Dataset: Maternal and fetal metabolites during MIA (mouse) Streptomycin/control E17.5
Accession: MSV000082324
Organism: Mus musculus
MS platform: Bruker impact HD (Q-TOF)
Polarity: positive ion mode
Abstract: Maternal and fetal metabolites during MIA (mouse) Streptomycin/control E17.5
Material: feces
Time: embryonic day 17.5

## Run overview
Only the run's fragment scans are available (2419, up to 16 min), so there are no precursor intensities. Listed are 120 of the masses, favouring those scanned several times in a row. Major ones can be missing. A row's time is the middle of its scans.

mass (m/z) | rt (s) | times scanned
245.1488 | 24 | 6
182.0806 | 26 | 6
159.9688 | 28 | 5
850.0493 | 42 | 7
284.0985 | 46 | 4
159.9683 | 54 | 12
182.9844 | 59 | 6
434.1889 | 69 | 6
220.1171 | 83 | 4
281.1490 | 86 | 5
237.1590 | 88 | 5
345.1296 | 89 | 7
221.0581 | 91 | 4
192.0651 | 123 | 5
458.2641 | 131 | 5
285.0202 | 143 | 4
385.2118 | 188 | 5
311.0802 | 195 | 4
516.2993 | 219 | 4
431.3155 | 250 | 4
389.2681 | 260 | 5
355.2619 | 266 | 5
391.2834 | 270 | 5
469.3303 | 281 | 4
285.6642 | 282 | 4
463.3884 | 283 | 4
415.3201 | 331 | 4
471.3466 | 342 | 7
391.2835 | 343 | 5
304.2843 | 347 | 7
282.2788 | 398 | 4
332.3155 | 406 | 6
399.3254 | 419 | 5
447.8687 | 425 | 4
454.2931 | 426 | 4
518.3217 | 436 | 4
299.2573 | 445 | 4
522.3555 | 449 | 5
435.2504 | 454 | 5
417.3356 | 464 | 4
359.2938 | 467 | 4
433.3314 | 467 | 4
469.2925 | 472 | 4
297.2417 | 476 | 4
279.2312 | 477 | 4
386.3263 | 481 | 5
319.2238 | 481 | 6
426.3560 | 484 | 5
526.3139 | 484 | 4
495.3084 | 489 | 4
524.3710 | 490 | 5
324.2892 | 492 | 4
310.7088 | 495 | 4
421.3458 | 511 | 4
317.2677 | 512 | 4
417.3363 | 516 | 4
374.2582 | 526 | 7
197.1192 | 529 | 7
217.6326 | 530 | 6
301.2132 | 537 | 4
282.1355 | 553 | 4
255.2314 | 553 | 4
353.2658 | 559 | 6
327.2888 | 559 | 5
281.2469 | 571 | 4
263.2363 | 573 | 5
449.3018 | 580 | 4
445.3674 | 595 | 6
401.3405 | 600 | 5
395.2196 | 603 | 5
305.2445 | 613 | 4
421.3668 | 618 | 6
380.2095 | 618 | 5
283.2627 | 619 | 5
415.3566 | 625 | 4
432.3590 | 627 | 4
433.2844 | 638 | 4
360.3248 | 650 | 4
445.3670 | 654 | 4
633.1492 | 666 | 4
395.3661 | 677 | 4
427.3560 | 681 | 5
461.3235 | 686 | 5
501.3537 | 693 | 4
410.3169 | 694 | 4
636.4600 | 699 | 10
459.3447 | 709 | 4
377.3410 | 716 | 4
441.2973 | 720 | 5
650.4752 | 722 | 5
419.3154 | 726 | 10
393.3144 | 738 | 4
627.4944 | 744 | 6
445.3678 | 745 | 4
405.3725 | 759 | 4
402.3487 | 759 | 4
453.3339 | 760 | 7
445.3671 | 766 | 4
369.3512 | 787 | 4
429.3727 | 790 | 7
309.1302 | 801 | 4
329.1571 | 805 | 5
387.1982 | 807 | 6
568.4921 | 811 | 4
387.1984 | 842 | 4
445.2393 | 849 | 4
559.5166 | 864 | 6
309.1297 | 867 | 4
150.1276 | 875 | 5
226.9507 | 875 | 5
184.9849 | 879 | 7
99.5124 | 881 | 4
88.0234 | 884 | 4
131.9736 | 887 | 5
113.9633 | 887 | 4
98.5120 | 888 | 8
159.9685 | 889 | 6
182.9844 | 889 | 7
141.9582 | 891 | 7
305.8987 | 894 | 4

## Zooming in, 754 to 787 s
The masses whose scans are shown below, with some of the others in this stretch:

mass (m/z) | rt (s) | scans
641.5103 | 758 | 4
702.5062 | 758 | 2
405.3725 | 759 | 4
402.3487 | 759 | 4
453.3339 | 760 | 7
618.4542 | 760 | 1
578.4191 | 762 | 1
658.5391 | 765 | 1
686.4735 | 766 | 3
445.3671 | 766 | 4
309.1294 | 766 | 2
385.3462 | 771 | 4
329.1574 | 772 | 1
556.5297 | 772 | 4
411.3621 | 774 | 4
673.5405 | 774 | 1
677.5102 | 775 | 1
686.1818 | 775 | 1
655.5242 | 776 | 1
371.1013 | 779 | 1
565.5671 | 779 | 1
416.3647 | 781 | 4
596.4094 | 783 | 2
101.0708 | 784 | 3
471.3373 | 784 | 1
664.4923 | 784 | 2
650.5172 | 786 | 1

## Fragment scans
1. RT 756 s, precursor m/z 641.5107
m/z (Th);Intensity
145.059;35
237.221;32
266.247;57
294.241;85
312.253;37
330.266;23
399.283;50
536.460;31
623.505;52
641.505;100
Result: Ion formula C36H69N2O7+; adduct and structure open. This scan alone may not settle the call.

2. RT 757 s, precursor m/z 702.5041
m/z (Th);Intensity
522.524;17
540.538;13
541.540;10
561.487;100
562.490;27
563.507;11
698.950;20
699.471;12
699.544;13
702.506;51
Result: PE 33:2, C38H72NO8P, [M+H]+; phosphatidylethanolamine by its class-specific fragments.
Peak formulas, by exact mass:
- 522.524 C34H68NO2+
- 561.487 C36H65O4+
- 702.506 precursor

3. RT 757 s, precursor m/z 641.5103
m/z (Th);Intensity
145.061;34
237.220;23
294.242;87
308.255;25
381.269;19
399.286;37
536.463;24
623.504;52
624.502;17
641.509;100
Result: Likely formula C36H68N2O7 ([M+H]+, ion C36H69N2O7+).

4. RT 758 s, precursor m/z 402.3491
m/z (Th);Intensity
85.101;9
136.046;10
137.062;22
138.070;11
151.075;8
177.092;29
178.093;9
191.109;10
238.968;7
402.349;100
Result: By mass alone: 85.101 C6H13+.

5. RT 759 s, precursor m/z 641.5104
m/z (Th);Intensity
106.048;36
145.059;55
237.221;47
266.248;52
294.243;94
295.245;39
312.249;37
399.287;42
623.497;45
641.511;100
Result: Ion formula C36H69N2O7+; adduct and structure open. This scan alone may not settle the call.

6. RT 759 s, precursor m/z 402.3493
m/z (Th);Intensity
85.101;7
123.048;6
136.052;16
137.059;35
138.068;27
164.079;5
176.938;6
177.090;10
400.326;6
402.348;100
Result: Formula candidates: C23H49NO2P+, score 0.42. By mass alone: 85.101 C6H13+.

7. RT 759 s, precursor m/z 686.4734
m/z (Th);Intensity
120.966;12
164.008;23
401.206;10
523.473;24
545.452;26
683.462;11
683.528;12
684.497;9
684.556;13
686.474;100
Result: Ion formula probably C35H70NNaO8P+. This ion alone may not settle the call.

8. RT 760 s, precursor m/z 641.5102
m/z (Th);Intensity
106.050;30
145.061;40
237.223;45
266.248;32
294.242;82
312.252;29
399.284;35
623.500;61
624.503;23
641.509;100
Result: Likely formula C36H68N2O7 ([M+H]+, ion C36H69N2O7+). Confidence 0.99. Likely class: Carboxylic acids and derivatives.
Possible structures for C36H68N2O7 [M+H]+ (probability):
- Topostin D (D640), CCCCCCCCCCCCCC(CC(=O)NCC(=O)NC(CO)C(=O)O)OC(=O)CCCCCCCCCCCC(C)C 14%
- CC(C)CCCCCCCCCCCC(=O)OC(CCCCCCCCCCC(C)C)CC(=O)NCC(=O)NC(CO)C(=O)O 14%
- NAGlySer 15:0/16:0, CCCCCCCCCCCCCCC(=O)OC(CCCCCCCC)CCCCCCC(=O)NCC(=O)NC(CO)C(=O)O 4%
- other 68%
Peak formulas, by exact mass:
- 106.050 C3H8NO3+
- 145.061 C5H9N2O3+
- 294.242 C18H32NO2+
- 312.252 C18H34NO3+
- 399.284 C21H39N2O5+
- 641.509 precursor

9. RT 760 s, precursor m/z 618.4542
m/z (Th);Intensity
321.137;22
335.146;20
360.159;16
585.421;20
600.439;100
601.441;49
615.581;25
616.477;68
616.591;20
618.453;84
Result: Unassigned.

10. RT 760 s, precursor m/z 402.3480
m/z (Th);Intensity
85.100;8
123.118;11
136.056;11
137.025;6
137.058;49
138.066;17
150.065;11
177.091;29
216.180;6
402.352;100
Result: By mass alone: 138.066 C6H8N3O+.

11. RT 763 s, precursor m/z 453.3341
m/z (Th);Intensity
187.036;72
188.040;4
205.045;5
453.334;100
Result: Ion formula probably C28H46NaO3+. Confidence 0.58.
Possible structures for C28H46O3 [M+Na]+ (probability):
- Cc1c(O)cc2c(c1C=O)OC(C)(CCCC(C)CCCC(C)CCCC(C)C)CC2 11%
- Cc1cc(O)c(C=O)c2c1OC(C)(CCCC(C)CCCC(C)CCCC(C)C)CC2 10%
- CC(=O)c1c(O)ccc2c1OC(C)(CCCC(C)CCCC(C)CCCC(C)C)CC2 6%
- CC(=O)c1cc2c(cc1O)OC(C)(CCCC(C)CCCC(C)CCCC(C)C)CC2 4%
- other 69%
Peak formulas, by exact mass:
- 187.036 C9H8NaO3+
- 453.334 precursor

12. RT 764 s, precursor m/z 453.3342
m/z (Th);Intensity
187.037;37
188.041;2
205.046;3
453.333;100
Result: Ion formula probably C28H46NaO3+. Confidence 0.58.
Possible structures for C28H46O3 [M+Na]+ (probability):
- Cc1c(O)cc2c(c1C=O)OC(C)(CCCC(C)CCCC(C)CCCC(C)C)CC2 11%
- Cc1cc(O)c(C=O)c2c1OC(C)(CCCC(C)CCCC(C)CCCC(C)C)CC2 10%
- CC(=O)c1c(O)ccc2c1OC(C)(CCCC(C)CCCC(C)CCCC(C)C)CC2 6%
- CC(=O)c1cc2c(cc1O)OC(C)(CCCC(C)CCCC(C)CCCC(C)C)CC2 4%
- other 69%
Peak formulas, by exact mass:
- 187.037 C9H8NaO3+
- 453.333 precursor

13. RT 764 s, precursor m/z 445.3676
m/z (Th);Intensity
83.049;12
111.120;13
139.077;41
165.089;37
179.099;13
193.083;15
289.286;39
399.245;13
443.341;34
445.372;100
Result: By mass alone: 83.049 C5H7O+.

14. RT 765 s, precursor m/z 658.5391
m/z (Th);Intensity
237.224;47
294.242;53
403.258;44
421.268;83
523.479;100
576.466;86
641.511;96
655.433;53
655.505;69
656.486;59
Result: Ion formula probably C41H72NO5+. Much of the strong signal is not assigned to this ion.

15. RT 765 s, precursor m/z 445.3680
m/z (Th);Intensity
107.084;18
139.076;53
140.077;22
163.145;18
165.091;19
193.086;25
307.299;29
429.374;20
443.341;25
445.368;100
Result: Ion formula probably C29H49O3+. This scan alone may not settle the call.

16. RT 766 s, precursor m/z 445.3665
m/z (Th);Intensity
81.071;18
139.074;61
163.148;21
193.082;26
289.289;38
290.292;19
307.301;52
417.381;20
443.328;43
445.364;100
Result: Ion formula probably C29H49O3+.

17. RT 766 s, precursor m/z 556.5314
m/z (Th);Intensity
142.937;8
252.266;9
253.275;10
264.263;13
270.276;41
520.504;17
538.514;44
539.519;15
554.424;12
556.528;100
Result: Ion formula C34H70NO4+; adduct and structure open. This scan alone may not settle the call.

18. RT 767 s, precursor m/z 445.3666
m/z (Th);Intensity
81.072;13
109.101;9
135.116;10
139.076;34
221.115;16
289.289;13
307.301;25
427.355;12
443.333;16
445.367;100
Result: Ion formula probably C29H49O3+.

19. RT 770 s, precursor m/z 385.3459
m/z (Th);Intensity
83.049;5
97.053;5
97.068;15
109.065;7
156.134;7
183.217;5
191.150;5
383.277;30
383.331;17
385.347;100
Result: Ion formula probably C27H45O+.

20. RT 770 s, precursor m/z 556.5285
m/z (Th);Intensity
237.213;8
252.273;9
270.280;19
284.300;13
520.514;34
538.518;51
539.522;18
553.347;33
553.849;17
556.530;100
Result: Ion formula C34H70NO4+; adduct and structure open.

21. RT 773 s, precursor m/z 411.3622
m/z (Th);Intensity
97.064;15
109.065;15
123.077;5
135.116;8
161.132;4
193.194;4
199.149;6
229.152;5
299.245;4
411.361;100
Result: Ion formula probably C29H47O+. This scan alone may not settle the call.

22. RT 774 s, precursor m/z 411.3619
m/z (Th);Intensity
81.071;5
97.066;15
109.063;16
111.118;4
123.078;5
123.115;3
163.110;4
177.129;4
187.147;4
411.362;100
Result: Ion formula probably C29H47O+. This scan alone may not settle the call.

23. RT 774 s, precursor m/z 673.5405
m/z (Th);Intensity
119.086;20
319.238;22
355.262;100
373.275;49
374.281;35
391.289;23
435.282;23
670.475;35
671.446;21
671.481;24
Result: [M+H]+ of C42H72O6; a weak lead is CCCCCCCCC=CCCCCCCCC(=O)OC1CCC2(C)C(C1)CC(O)C1C2CC(O)C2(C)C(C(C)CCC(=O)O)CCC12 or something close to it. Much of the strong signal is not assigned to this ion.

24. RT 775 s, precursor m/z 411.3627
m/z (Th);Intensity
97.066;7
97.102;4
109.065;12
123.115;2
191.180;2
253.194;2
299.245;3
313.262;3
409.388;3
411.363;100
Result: Ion formula probably C29H47O+. This scan alone may not settle the call.

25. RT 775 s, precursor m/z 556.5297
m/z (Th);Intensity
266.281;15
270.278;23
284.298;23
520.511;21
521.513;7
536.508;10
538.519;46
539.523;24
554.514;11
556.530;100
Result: Likely formula C34H69NO4 ([M+H]+, ion C34H70NO4+).

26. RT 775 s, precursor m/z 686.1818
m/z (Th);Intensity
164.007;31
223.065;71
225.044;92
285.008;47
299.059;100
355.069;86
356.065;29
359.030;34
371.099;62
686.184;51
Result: Likely siloxane background ion. Confidence 0.95.

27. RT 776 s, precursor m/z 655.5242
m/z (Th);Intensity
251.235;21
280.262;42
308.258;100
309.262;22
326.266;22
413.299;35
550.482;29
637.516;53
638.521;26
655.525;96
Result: Likely formula C37H70N2O7 ([M+H]+, ion C37H71N2O7+). Confidence 0.96. Likely class: Carboxylic acids and derivatives.
Possible structures for C37H70N2O7 [M+H]+ (probability):
- CC(C)CCCCCCCCCCCC(=O)OC(CCCCCCCCCCCC(C)C)CC(=O)NCC(=O)NC(CO)C(=O)O 49%
- NAGlySer 15:0/17:0, CCCCCCCCCCCCCCC(=O)OC(CCCCCCCC)CCCCCCCC(=O)NCC(=O)NC(CO)C(=O)O 5%
- other 46%
Peak formulas, by exact mass:
- 280.262 C18H34NO+
- 308.258 C19H34NO2+
- 413.299 C22H41N2O5+
- 550.482 C34H64NO4+
- 655.525 precursor

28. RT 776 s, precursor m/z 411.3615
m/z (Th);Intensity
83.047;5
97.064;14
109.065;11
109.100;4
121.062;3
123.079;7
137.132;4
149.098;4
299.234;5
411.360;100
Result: Ion formula probably C29H47O+.

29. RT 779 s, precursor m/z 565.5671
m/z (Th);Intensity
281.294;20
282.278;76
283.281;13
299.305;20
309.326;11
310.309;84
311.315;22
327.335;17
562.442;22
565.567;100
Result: [M+H]+ of C36H72N2O2; a weak lead is N-[2-(hexadecanoylamino)ethyl]octadecanamide, CCCCCCCCCCCCCCCCCC(=O)NCCNC(=O)CCCCCCCCCCCCCCC or something close to it. Confidence 0.52.
Possible structures for C36H72N2O2 [M+H]+ (probability):
- N-[2-(hexadecanoylamino)ethyl]octadecanamide, CCCCCCCCCCCCCCCCCC(=O)NCCNC(=O)CCCCCCCCCCCCCCC 42%
- other 58%
Peak formulas, by exact mass:
- 281.294 C18H37N2+
- 282.278 C18H36NO+
- 299.305 C18H39N2O+
- 309.326 C20H41N2+
- 310.309 C20H40NO+
- 327.335 C20H43N2O+
- 565.567 precursor

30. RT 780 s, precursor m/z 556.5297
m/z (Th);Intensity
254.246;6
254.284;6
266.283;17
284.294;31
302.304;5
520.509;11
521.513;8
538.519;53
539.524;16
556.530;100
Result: Probably Cer 34:0;O3, C34H69NO4, as [M+H]+. Confidence 0.86.
Peak formulas, by exact mass:
- 254.246 C16H32NO+
- 254.284 C17H36N+
- 266.283 C18H36N+
- 284.294 C18H38NO+
- 302.304 C18H40NO2+
- 520.509 C34H66NO2+ (2 H2O lost)
- 538.519 C34H68NO3+ (H2O lost)
- 556.530 precursor

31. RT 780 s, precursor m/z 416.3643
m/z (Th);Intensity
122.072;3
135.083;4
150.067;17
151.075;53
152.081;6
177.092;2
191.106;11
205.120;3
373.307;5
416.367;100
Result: Formula candidates: C24H51NO2P+, score 0.13.

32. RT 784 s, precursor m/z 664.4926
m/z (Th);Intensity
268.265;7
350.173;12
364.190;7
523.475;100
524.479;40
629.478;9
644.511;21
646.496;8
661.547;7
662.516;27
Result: Ion formula probably C35H71NO8P+. This scan alone may not settle the call.

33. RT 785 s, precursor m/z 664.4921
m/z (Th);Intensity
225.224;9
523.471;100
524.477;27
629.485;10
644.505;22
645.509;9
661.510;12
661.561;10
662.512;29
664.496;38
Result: Level 3: PE 30:0 | C35H70NO8P | [M+H]+.
Peak formulas, by exact mass:
- 523.471 C33H63O4+
- 664.496 precursor

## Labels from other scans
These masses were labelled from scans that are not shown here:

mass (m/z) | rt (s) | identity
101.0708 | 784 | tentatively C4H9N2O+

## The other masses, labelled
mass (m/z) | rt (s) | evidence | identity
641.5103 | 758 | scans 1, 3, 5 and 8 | probably C36H68N2O7 [M+H]+
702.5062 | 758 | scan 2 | PE 33:2, C38H72NO8P [M+H]+
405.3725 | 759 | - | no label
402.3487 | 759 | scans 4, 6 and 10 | no label
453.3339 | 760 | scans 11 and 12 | tentatively C28H46NaO3+
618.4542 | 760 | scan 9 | no label
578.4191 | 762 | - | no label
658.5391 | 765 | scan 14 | tentatively C41H72NO5+ (the spectrum may be mixed)
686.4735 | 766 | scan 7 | tentatively C35H70NNaO8P+
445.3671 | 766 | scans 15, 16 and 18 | tentatively C29H49O3+
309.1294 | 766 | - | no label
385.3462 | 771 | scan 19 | tentatively C27H45O+
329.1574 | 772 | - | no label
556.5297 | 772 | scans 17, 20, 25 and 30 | likely Cer 34:0;O3, C34H69NO4 [M+H]+
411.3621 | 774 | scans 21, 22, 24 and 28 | tentatively C29H47O+
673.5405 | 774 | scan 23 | tentatively CCCCCCCCC=CCCCCCCCC(=O)OC1CCC2(C)C(C1)CC(O)C1C2CC(O)C2(C)C(C(C)CCC(=O)O)CCC12 or an isomer, C42H72O6 [M+H]+ (the spectrum may be mixed)
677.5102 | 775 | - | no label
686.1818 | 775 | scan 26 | probably a siloxane background ion
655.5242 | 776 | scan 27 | probably C37H70N2O7 [M+H]+
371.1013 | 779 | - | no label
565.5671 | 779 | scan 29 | tentatively N-[2-(hexadecanoylamino)ethyl]octadecanamide or an isomer, C36H72N2O2 [M+H]+, usually a lab contaminant
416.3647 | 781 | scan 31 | no label
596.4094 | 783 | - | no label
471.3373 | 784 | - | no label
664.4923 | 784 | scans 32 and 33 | PE 30:0, C35H70NO8P [M+H]+
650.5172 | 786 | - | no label